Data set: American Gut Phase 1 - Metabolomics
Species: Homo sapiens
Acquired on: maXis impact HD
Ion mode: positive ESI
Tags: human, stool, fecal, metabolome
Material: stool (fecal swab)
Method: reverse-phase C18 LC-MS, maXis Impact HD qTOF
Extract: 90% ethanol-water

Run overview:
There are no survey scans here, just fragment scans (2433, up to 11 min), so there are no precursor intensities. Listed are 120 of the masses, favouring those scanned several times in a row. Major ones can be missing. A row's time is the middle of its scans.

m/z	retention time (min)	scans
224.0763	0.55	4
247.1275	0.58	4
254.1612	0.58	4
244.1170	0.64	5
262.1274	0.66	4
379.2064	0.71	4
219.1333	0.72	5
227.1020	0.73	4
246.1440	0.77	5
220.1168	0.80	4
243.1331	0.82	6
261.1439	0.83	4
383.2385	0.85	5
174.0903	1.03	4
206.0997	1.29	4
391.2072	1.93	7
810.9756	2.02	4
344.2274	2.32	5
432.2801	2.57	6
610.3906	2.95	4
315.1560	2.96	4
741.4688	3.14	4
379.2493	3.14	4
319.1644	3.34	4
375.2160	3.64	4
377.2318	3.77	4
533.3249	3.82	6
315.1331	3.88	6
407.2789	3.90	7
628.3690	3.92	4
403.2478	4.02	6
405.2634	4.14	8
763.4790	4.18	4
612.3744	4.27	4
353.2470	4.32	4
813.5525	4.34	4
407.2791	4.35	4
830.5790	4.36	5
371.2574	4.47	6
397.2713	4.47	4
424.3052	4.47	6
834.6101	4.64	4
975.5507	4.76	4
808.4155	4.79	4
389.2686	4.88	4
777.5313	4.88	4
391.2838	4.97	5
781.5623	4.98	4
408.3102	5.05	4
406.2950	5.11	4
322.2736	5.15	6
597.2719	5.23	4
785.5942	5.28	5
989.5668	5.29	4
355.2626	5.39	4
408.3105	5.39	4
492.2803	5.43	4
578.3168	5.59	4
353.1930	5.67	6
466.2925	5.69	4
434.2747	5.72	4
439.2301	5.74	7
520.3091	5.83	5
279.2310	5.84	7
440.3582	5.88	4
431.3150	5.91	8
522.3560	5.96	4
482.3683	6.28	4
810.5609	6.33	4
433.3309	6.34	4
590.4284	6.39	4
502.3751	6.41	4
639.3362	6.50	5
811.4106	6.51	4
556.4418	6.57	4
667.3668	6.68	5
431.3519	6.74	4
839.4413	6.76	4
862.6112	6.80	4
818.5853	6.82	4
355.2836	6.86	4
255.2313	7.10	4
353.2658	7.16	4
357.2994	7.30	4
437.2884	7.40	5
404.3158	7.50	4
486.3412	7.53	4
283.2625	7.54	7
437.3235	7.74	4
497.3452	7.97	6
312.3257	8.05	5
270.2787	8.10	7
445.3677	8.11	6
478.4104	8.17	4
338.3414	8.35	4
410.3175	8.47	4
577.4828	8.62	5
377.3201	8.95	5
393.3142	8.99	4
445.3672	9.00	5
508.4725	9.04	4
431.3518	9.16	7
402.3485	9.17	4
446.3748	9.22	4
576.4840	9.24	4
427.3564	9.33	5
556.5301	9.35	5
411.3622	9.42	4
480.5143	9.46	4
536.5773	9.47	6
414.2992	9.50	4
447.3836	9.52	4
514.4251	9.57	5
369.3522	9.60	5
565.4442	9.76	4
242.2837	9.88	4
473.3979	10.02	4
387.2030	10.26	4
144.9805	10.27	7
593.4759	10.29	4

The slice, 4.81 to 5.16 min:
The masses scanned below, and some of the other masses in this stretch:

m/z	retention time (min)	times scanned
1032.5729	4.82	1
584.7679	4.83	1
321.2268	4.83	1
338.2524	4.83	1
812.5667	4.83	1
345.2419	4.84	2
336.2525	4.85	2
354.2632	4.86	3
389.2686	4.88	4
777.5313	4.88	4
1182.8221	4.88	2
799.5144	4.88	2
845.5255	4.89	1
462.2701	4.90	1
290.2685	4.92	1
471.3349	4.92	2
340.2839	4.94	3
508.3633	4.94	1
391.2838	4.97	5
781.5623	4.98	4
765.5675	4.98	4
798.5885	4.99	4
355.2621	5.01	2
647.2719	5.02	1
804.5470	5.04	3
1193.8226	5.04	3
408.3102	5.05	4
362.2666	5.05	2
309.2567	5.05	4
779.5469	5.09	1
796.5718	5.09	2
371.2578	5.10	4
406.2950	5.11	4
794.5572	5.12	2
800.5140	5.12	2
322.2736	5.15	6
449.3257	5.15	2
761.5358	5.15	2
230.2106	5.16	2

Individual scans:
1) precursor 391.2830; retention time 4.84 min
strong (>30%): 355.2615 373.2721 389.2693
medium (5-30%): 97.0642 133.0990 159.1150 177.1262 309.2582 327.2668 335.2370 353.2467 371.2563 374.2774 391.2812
The ion is C24H39O4+.

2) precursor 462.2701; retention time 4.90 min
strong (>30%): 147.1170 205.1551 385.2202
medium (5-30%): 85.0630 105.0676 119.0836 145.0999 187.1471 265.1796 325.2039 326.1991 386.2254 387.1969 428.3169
Likely formula C22H36O9 ([M+NH4]+, ion C22H40NO9+). Estimated probability 0.82.
Peak assignments: 85.0630 C5H9O+; 119.0836 C9H11+; 145.0999 C11H13+; 147.1170 C11H15+; 187.1471 C14H19+; 265.1796 C16H25O3+ (loss of C6H15NO6); 385.2202 C20H33O7+ (loss of C2H7NO2); 387.1969 C19H31O8+ (loss of C3H9NO)

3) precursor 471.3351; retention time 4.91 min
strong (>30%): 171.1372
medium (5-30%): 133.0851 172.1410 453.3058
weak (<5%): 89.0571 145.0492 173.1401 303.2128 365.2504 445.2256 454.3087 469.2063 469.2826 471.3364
Candidate ion formulas, none certain: C24H47N4O3S+, score 0.15.

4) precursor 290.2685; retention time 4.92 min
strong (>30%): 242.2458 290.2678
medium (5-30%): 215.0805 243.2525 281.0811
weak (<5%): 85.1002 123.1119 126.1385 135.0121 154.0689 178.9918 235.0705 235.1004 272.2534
Tentative composition C16H36NO3+. Estimated probability 0.80.
Peak assignments: 85.1002 C6H13+; 242.2458 C15H32NO+ (loss of CH4O2); 290.2678 precursor

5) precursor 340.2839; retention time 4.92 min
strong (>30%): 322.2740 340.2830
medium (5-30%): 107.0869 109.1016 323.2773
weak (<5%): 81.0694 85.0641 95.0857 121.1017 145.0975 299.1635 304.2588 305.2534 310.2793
Likely formula C20H37NO3 ([M+H]+, ion C20H38NO3+). Estimated probability 0.77.
Peak assignments: 81.0694 C6H9+; 85.0641 C5H9O+; 95.0857 C7H11+; 109.1016 C8H13+; 322.2740 C20H36NO2+ (loss of H2O); 340.2830 precursor

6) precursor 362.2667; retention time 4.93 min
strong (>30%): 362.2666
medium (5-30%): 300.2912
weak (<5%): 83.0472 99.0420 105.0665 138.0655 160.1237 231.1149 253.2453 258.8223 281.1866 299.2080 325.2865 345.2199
The ion is C20H37NNaO3+. Another ion of the same compound would help confirm this.

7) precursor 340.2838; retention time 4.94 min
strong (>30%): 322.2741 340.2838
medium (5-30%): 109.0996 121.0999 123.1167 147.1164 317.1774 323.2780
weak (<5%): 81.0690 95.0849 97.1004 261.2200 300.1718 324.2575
Likely formula C20H37NO3 ([M+H]+, ion C20H38NO3+). Estimated probability 0.84.
Peak assignments: 81.0690 C6H9+; 95.0849 C7H11+; 97.1004 C7H13+; 109.0996 C8H13+; 121.0999 C9H13+; 123.1167 C9H15+; 147.1164 C11H15+; 261.2200 C18H29O+; 322.2741 C20H36NO2+ (loss of H2O); 340.2838 precursor

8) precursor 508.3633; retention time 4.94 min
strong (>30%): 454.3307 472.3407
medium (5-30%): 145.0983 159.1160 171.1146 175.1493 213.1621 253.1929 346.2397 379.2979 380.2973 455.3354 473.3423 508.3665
Likely formula C29H49NO6 ([M+H]+, ion C29H50NO6+). Estimated probability 0.95. Class: Steroids and steroid derivatives.
Peak assignments: 159.1160 C12H15+; 171.1146 C13H15+; 213.1621 C16H21+; 253.1929 C19H25+; 379.2979 C27H39O+; 380.2973 C19H42NO6+ (loss of C10H8); 454.3307 C29H44NO3+ (loss of 3 H2O); 472.3407 C29H46NO4+ (loss of 2 H2O)

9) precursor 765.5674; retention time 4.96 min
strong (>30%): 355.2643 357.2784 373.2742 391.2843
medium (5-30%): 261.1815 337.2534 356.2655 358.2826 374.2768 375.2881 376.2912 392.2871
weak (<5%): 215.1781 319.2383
Likely formula C48H76O7 ([M+H]+, ion C48H77O7+).

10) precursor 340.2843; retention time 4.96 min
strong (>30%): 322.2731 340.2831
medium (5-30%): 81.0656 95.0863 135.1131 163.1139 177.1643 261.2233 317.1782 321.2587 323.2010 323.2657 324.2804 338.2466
The ion is C20H38NO3+.

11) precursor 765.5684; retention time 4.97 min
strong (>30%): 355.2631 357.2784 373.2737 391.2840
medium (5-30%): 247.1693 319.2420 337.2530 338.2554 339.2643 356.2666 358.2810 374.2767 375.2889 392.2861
Tentative composition C48H77O7+. Estimated probability 0.76.
Peak assignments: 247.1693 C16H23O2+; 319.2420 C24H31+; 339.2643 C24H35O+; 355.2631 C24H35O2+; 357.2784 C24H37O2+; 373.2737 C24H37O3+; 375.2889 C24H39O3+; 391.2840 C24H39O4+

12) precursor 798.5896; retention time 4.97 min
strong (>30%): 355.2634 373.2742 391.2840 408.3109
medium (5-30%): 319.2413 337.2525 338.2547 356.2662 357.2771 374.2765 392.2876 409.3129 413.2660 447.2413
Tentative composition C48H80NO8+. Another ion of the same compound would help confirm this. Estimated probability 0.84.
Peak assignments: 319.2413 C24H31+; 337.2525 C24H33O+; 357.2771 C24H37O2+; 373.2742 C27H35N+•; 408.3109 C24H42NO4+; 413.2660 C26H37O4+

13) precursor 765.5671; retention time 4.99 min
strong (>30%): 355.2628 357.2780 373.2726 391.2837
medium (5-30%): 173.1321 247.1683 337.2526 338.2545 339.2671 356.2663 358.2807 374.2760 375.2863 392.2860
Tentative composition C48H77O7+. Estimated probability 0.76.
Peak assignments: 173.1321 C13H17+; 247.1683 C16H23O2+; 337.2526 C24H33O+; 339.2671 C24H35O+; 355.2628 C24H35O2+; 357.2780 C24H37O2+; 373.2726 C24H37O3+; 375.2863 C24H39O3+; 391.2837 C24H39O4+

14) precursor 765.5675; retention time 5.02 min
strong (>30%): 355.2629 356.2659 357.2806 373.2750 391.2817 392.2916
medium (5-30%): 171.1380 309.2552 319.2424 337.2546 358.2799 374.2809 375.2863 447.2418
Likely formula C48H76O7 ([M+H]+, ion C48H77O7+). Estimated probability 0.72.
Peak assignments: 171.1380 C10H19O2+; 309.2552 C23H33+; 337.2546 C17H37O6+; 355.2629 C24H35O2+; 375.2863 C24H39O3+; 391.2817 C24H39O4+; 392.2916 C24H40O4+•
Candidates, with the chance of each: CC(CCC(=O)OC1CCC2(C)C(C1)CC(O)C1C2CCC2(C)C(C(C)CCC(=O)O)CCC12)C1CCC2C3C(=O)CC4CC(O)CCC4(C)C3CCC12C as [M+H]+ (0.26); CC(CCC(=O)O)C1CCC2C3C(O)CC4CC(OC(=O)CCC(C)C5CCC6C7C(O)CC8CC(O)CCC8(C)C7CC(O)C56C)CCC4(C)C3CCC12C as [M+H-H2O]+ (0.09); CC(CCC(=O)OC1CCC2(C)C(CCC3C2CC(O)C2(C)C(C(C)CCC(=O)O)CCC32)C1)C1CCC2C3CCC4CC(O)CCC4(C)C3CC(=O)C12C as [M+H]+ (0.04); CC(CCC(=O)O)C1CCC2C3C(O)CC4CC(OC(=O)CCC(C)C5CCC6C7CCC8CC(O)CCC8(C)C7CC(=O)C56C)CCC4(C)C3CCC12C as [M+H]+ (in silico) (0.03); none of these (0.58)

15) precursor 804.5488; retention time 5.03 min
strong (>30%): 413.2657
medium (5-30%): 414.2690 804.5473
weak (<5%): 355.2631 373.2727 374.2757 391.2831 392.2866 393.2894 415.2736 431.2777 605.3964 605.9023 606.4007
Tentative composition C48H76NaO8+. What was isolated is the M+1 isotope of that ion. Estimated probability 0.71.

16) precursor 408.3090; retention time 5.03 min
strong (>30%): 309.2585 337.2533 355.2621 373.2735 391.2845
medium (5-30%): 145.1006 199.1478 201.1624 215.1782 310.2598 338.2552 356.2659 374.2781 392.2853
[M+NH4]+ of C24H38O4; best candidate, uncertain: 12-Ketolithocholic acid, CC(CCC(=O)O)C1CCC2C3CCC4CC(O)CCC4(C)C3CC(=O)C12C. Estimated probability 0.57. Class: Steroids and steroid derivatives.
Peak assignments: 145.1006 C11H13+; 199.1478 C15H19+; 201.1624 C15H21+; 215.1782 C16H23+ (loss of C8H19NO4); 355.2621 C24H35O2+ (loss of 2 H2O + NH3); 373.2735 C24H37O3+ (loss of H2O + NH3); 391.2845 C24H39O4+ (loss of NH3)
Candidates for C24H38O4 [M+NH4]+, with the chance of each: 12-Ketolithocholic acid, CC(CCC(=O)O)C1CCC2C3CCC4CC(O)CCC4(C)C3CC(=O)C12C (0.57); 7beta-Hydroxy-12-oxo-5beta-cholan-24-oic Acid, CC(CCC(=O)O)C1CCC2C3C(O)CC4CCCCC4(C)C3CC(=O)C12C (0.07); 3a,7k-chenodeoxy-cholic-acid, CC(CCC(=O)O)C1CCC2C3C(=O)CC4CC(O)CCC4(C)C3CCC12C (0.06); none of these (0.30)

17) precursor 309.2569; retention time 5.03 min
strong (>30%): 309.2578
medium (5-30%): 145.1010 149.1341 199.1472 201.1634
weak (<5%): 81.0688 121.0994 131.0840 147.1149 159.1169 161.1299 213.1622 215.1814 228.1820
Tentative composition C23H33+. May be an in-source fragment. Estimated probability 0.85.
Peak assignments: 81.0688 C6H9+; 121.0994 C9H13+ (loss of C14H20); 131.0840 C10H11+ (loss of C13H22); 145.1010 C11H13+ (loss of C12H20); 147.1149 C11H15+ (loss of C12H18); 159.1169 C12H15+ (loss of C11H18); 199.1472 C15H19+ (loss of C8H14); 201.1634 C15H21+ (loss of C8H12); 213.1622 C16H21+ (loss of C7H12); 309.2578 precursor

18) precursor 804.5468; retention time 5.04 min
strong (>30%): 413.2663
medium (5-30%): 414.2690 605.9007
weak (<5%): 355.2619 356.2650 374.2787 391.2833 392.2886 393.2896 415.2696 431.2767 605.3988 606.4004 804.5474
The ion is C48H76NaO8+. What was isolated is the M+1 isotope of that ion. Estimated probability 0.91.

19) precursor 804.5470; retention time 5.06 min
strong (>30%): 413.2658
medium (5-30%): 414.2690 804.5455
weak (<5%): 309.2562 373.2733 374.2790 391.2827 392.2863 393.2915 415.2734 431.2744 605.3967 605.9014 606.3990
Tentative composition C48H76NaO8+. What was isolated is the M+1 isotope of that ion. Estimated probability 0.90.

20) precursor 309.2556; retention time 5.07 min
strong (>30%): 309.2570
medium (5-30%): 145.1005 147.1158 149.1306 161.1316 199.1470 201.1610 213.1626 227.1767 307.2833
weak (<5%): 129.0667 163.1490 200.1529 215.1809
Tentative composition C23H33+. May be an in-source fragment. Estimated probability 0.84.
Peak assignments: 145.1005 C11H13+ (loss of C12H20); 147.1158 C11H15+ (loss of C12H18); 149.1306 C11H17+ (loss of C12H16); 161.1316 C12H17+ (loss of C11H16); 199.1470 C15H19+ (loss of C8H14); 201.1610 C15H21+ (loss of C8H12); 213.1626 C16H21+ (loss of C7H12); 227.1767 C17H23+ (loss of C6H10); 309.2570 precursor

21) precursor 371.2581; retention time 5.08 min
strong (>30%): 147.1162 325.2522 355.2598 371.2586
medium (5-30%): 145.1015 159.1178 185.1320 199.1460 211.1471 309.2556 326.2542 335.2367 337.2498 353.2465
The ion is C24H35O3+. Estimated probability 1.00. Class: Steroids and steroid derivatives. May be an in-source fragment.
Peak assignments: 147.1162 C11H15+; 185.1320 C14H17+ (loss of C10H18O3); 199.1460 C15H19+ (loss of C9H16O3); 211.1471 C16H19+ (loss of C8H16O3); 309.2556 C23H33+ (loss of CH2O3); 325.2522 C23H33O+ (loss of CH2O2); 335.2367 C24H31O+ (loss of 2 H2O); 353.2465 C24H33O2+ (loss of H2O); 371.2586 precursor

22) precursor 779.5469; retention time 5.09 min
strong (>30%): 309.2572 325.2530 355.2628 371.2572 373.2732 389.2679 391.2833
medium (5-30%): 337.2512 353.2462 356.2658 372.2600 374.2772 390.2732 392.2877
Not annotated.

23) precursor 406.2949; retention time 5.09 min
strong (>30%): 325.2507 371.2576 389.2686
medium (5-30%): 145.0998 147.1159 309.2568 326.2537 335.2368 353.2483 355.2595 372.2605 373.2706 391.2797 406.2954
The ion is C24H40NO4+. Estimated probability 1.00. Class: Steroids and steroid derivatives.
Peak assignments: 145.0998 C11H13+; 147.1159 C11H15+; 309.2568 C23H33+; 325.2507 C23H33O+; 335.2368 C24H31O+; 371.2576 C24H35O3+ (loss of H2O + NH3); 389.2686 C24H37O4+ (loss of NH3); 406.2954 precursor

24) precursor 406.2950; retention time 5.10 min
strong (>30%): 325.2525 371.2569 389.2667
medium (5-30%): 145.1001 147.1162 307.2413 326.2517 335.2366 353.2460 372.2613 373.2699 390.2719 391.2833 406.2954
The ion is C24H40NO4+. Estimated probability 1.00.
Peak assignments: 145.1001 C11H13+; 147.1162 C11H15+; 307.2413 C23H31+; 325.2525 C23H33O+; 335.2366 C24H31O+; 353.2460 C24H33O2+ (loss of 2 H2O + NH3); 371.2569 C24H35O3+ (loss of H2O + NH3); 389.2667 C24H37O4+ (loss of NH3); 406.2954 precursor

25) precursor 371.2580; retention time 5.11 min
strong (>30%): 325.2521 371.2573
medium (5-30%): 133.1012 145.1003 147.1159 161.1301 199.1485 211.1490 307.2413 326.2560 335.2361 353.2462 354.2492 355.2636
The ion is C24H35O3+. Estimated probability 1.00. Class: Steroids and steroid derivatives. May be an in-source fragment.
Peak assignments: 133.1012 C10H13+; 145.1003 C11H13+; 147.1159 C11H15+; 161.1301 C12H17+; 307.2413 C23H31+ (loss of CH2O2 + H2O); 325.2521 C23H33O+ (loss of CH2O2); 335.2361 C24H31O+ (loss of 2 H2O); 353.2462 C24H33O2+ (loss of H2O); 371.2573 precursor

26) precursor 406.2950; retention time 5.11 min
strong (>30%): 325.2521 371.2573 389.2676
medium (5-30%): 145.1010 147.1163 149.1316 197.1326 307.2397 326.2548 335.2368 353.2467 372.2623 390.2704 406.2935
The ion is C24H40NO4+. Estimated probability 1.00. Class: Steroids and steroid derivatives.
Peak assignments: 145.1010 C11H13+; 147.1163 C11H15+; 149.1316 C11H17+; 197.1326 C15H17+; 307.2397 C23H31+; 325.2521 C23H33O+; 335.2368 C24H31O+; 353.2467 C24H33O2+ (loss of 2 H2O + NH3); 371.2573 C24H35O3+ (loss of H2O + NH3); 389.2676 C24H37O4+ (loss of NH3); 406.2935 precursor

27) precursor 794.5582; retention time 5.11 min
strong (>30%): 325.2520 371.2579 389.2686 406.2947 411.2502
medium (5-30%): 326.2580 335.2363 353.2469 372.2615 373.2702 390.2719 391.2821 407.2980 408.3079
Tentative composition C48H76NO8+. Another ion of the same compound would help confirm this. Estimated probability 0.75.
Peak assignments: 325.2520 C23H33O+; 335.2363 C24H31O+; 353.2469 C24H33O2+; 373.2702 C24H37O3+; 391.2821 C24H39O4+; 406.2947 C24H40NO4+; 408.3079 C24H42NO4+; 411.2502 C26H35O4+

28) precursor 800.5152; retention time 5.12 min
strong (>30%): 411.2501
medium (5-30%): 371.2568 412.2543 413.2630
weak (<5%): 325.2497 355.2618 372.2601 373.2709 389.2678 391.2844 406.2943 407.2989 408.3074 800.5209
Tentative composition C48H72NaO8+. What was isolated is the M+1 isotope of that ion. Estimated probability 0.88.

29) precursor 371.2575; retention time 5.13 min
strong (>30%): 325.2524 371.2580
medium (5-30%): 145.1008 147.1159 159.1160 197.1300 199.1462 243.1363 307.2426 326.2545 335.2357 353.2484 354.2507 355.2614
The ion is C24H35O3+. Estimated probability 1.00. Class: Steroids and steroid derivatives. May be an in-source fragment.
Peak assignments: 145.1008 C11H13+; 147.1159 C11H15+; 159.1160 C12H15+; 197.1300 C15H17+ (loss of C9H18O3); 199.1462 C15H19+ (loss of C9H16O3); 243.1363 C16H19O2+ (loss of C8H16O); 325.2524 C23H33O+ (loss of CH2O2); 335.2357 C24H31O+ (loss of 2 H2O); 371.2580 precursor

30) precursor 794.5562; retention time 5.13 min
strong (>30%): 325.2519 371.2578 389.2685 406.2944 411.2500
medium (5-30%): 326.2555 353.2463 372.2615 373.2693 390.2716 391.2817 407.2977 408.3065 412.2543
Tentative composition C48H76NO8+. Another ion of the same compound would help confirm this. Estimated probability 0.81.
Peak assignments: 325.2519 C23H33O+; 353.2463 C24H33O2+; 373.2693 C24H37O3+; 391.2817 C24H39O4+; 406.2944 C24H40NO4+; 408.3065 C24H42NO4+; 411.2500 C26H35O4+

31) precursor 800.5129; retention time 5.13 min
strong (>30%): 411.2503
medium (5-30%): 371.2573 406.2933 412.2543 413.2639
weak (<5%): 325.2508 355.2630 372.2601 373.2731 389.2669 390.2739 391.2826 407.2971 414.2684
Tentative composition C48H72NaO8+. What was isolated is the M+1 isotope of that ion. Estimated probability 0.86.

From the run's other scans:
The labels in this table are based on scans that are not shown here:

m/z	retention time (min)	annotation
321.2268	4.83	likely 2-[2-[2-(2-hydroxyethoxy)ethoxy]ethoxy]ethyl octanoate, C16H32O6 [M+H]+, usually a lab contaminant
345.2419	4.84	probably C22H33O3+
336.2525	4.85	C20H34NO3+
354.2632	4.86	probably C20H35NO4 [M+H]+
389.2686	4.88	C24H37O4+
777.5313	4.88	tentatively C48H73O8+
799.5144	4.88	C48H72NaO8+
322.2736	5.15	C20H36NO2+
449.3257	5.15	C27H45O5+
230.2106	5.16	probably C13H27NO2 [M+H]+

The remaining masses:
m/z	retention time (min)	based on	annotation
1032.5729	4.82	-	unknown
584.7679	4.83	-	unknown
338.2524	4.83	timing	probably [M+NH4]+ of the molecule that gives 321.2268 (C16H32O6), usually a lab contaminant
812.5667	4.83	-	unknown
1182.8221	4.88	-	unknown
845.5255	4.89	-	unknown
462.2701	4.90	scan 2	probably C22H36O9 [M+NH4]+
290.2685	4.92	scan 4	tentatively C16H36NO3+
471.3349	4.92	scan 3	unknown
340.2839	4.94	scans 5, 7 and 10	probably C20H37NO3 [M+H]+
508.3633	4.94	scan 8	probably C29H49NO6 [M+H]+
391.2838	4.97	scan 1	probably C24H39O4+
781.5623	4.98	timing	probably [2M+H]+ of the molecule that gives 408.3102 (tentatively 12-Ketolithocholic acid)
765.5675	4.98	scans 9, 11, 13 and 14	probably C48H76O7 [M+H]+
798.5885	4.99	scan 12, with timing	probably [2M+NH4]+ of the molecule that gives 408.3102 (tentatively 12-Ketolithocholic acid)
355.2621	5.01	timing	probably [M+H-2H2O]+ of the molecule that gives 408.3102 (tentatively 12-Ketolithocholic acid)
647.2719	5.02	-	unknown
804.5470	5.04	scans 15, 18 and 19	perhaps an isotope peak of C48H76NaO8+
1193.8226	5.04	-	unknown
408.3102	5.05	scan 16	tentatively 12-Ketolithocholic acid, C24H38O4 [M+NH4]+
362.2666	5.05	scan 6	probably C20H37NNaO3+
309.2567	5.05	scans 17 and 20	tentatively C23H33+
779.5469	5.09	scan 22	unknown
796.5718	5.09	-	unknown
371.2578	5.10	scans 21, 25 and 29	C24H35O3+
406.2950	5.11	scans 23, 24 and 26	C24H40NO4+
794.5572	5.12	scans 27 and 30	tentatively C48H76NO8+
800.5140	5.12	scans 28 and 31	perhaps an isotope peak of C48H72NaO8+
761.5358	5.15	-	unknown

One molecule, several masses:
- At 4.83 min, 2 masses probably come from one molecule, likely 2-[2-[2-(2-hydroxyethoxy)ethoxy]ethoxy]ethyl octanoate (C16H32O6), usually a lab contaminant: 321.2268 [M+H]+ and 338.2524 [M+NH4]+.
- At 5.05 min, 4 masses probably come from one molecule, tentatively 12-Ketolithocholic acid (C24H38O4): 408.3102 [M+NH4]+, 355.2621 [M+H-2H2O]+, 781.5623 [2M+H]+ and 798.5885 [2M+NH4]+.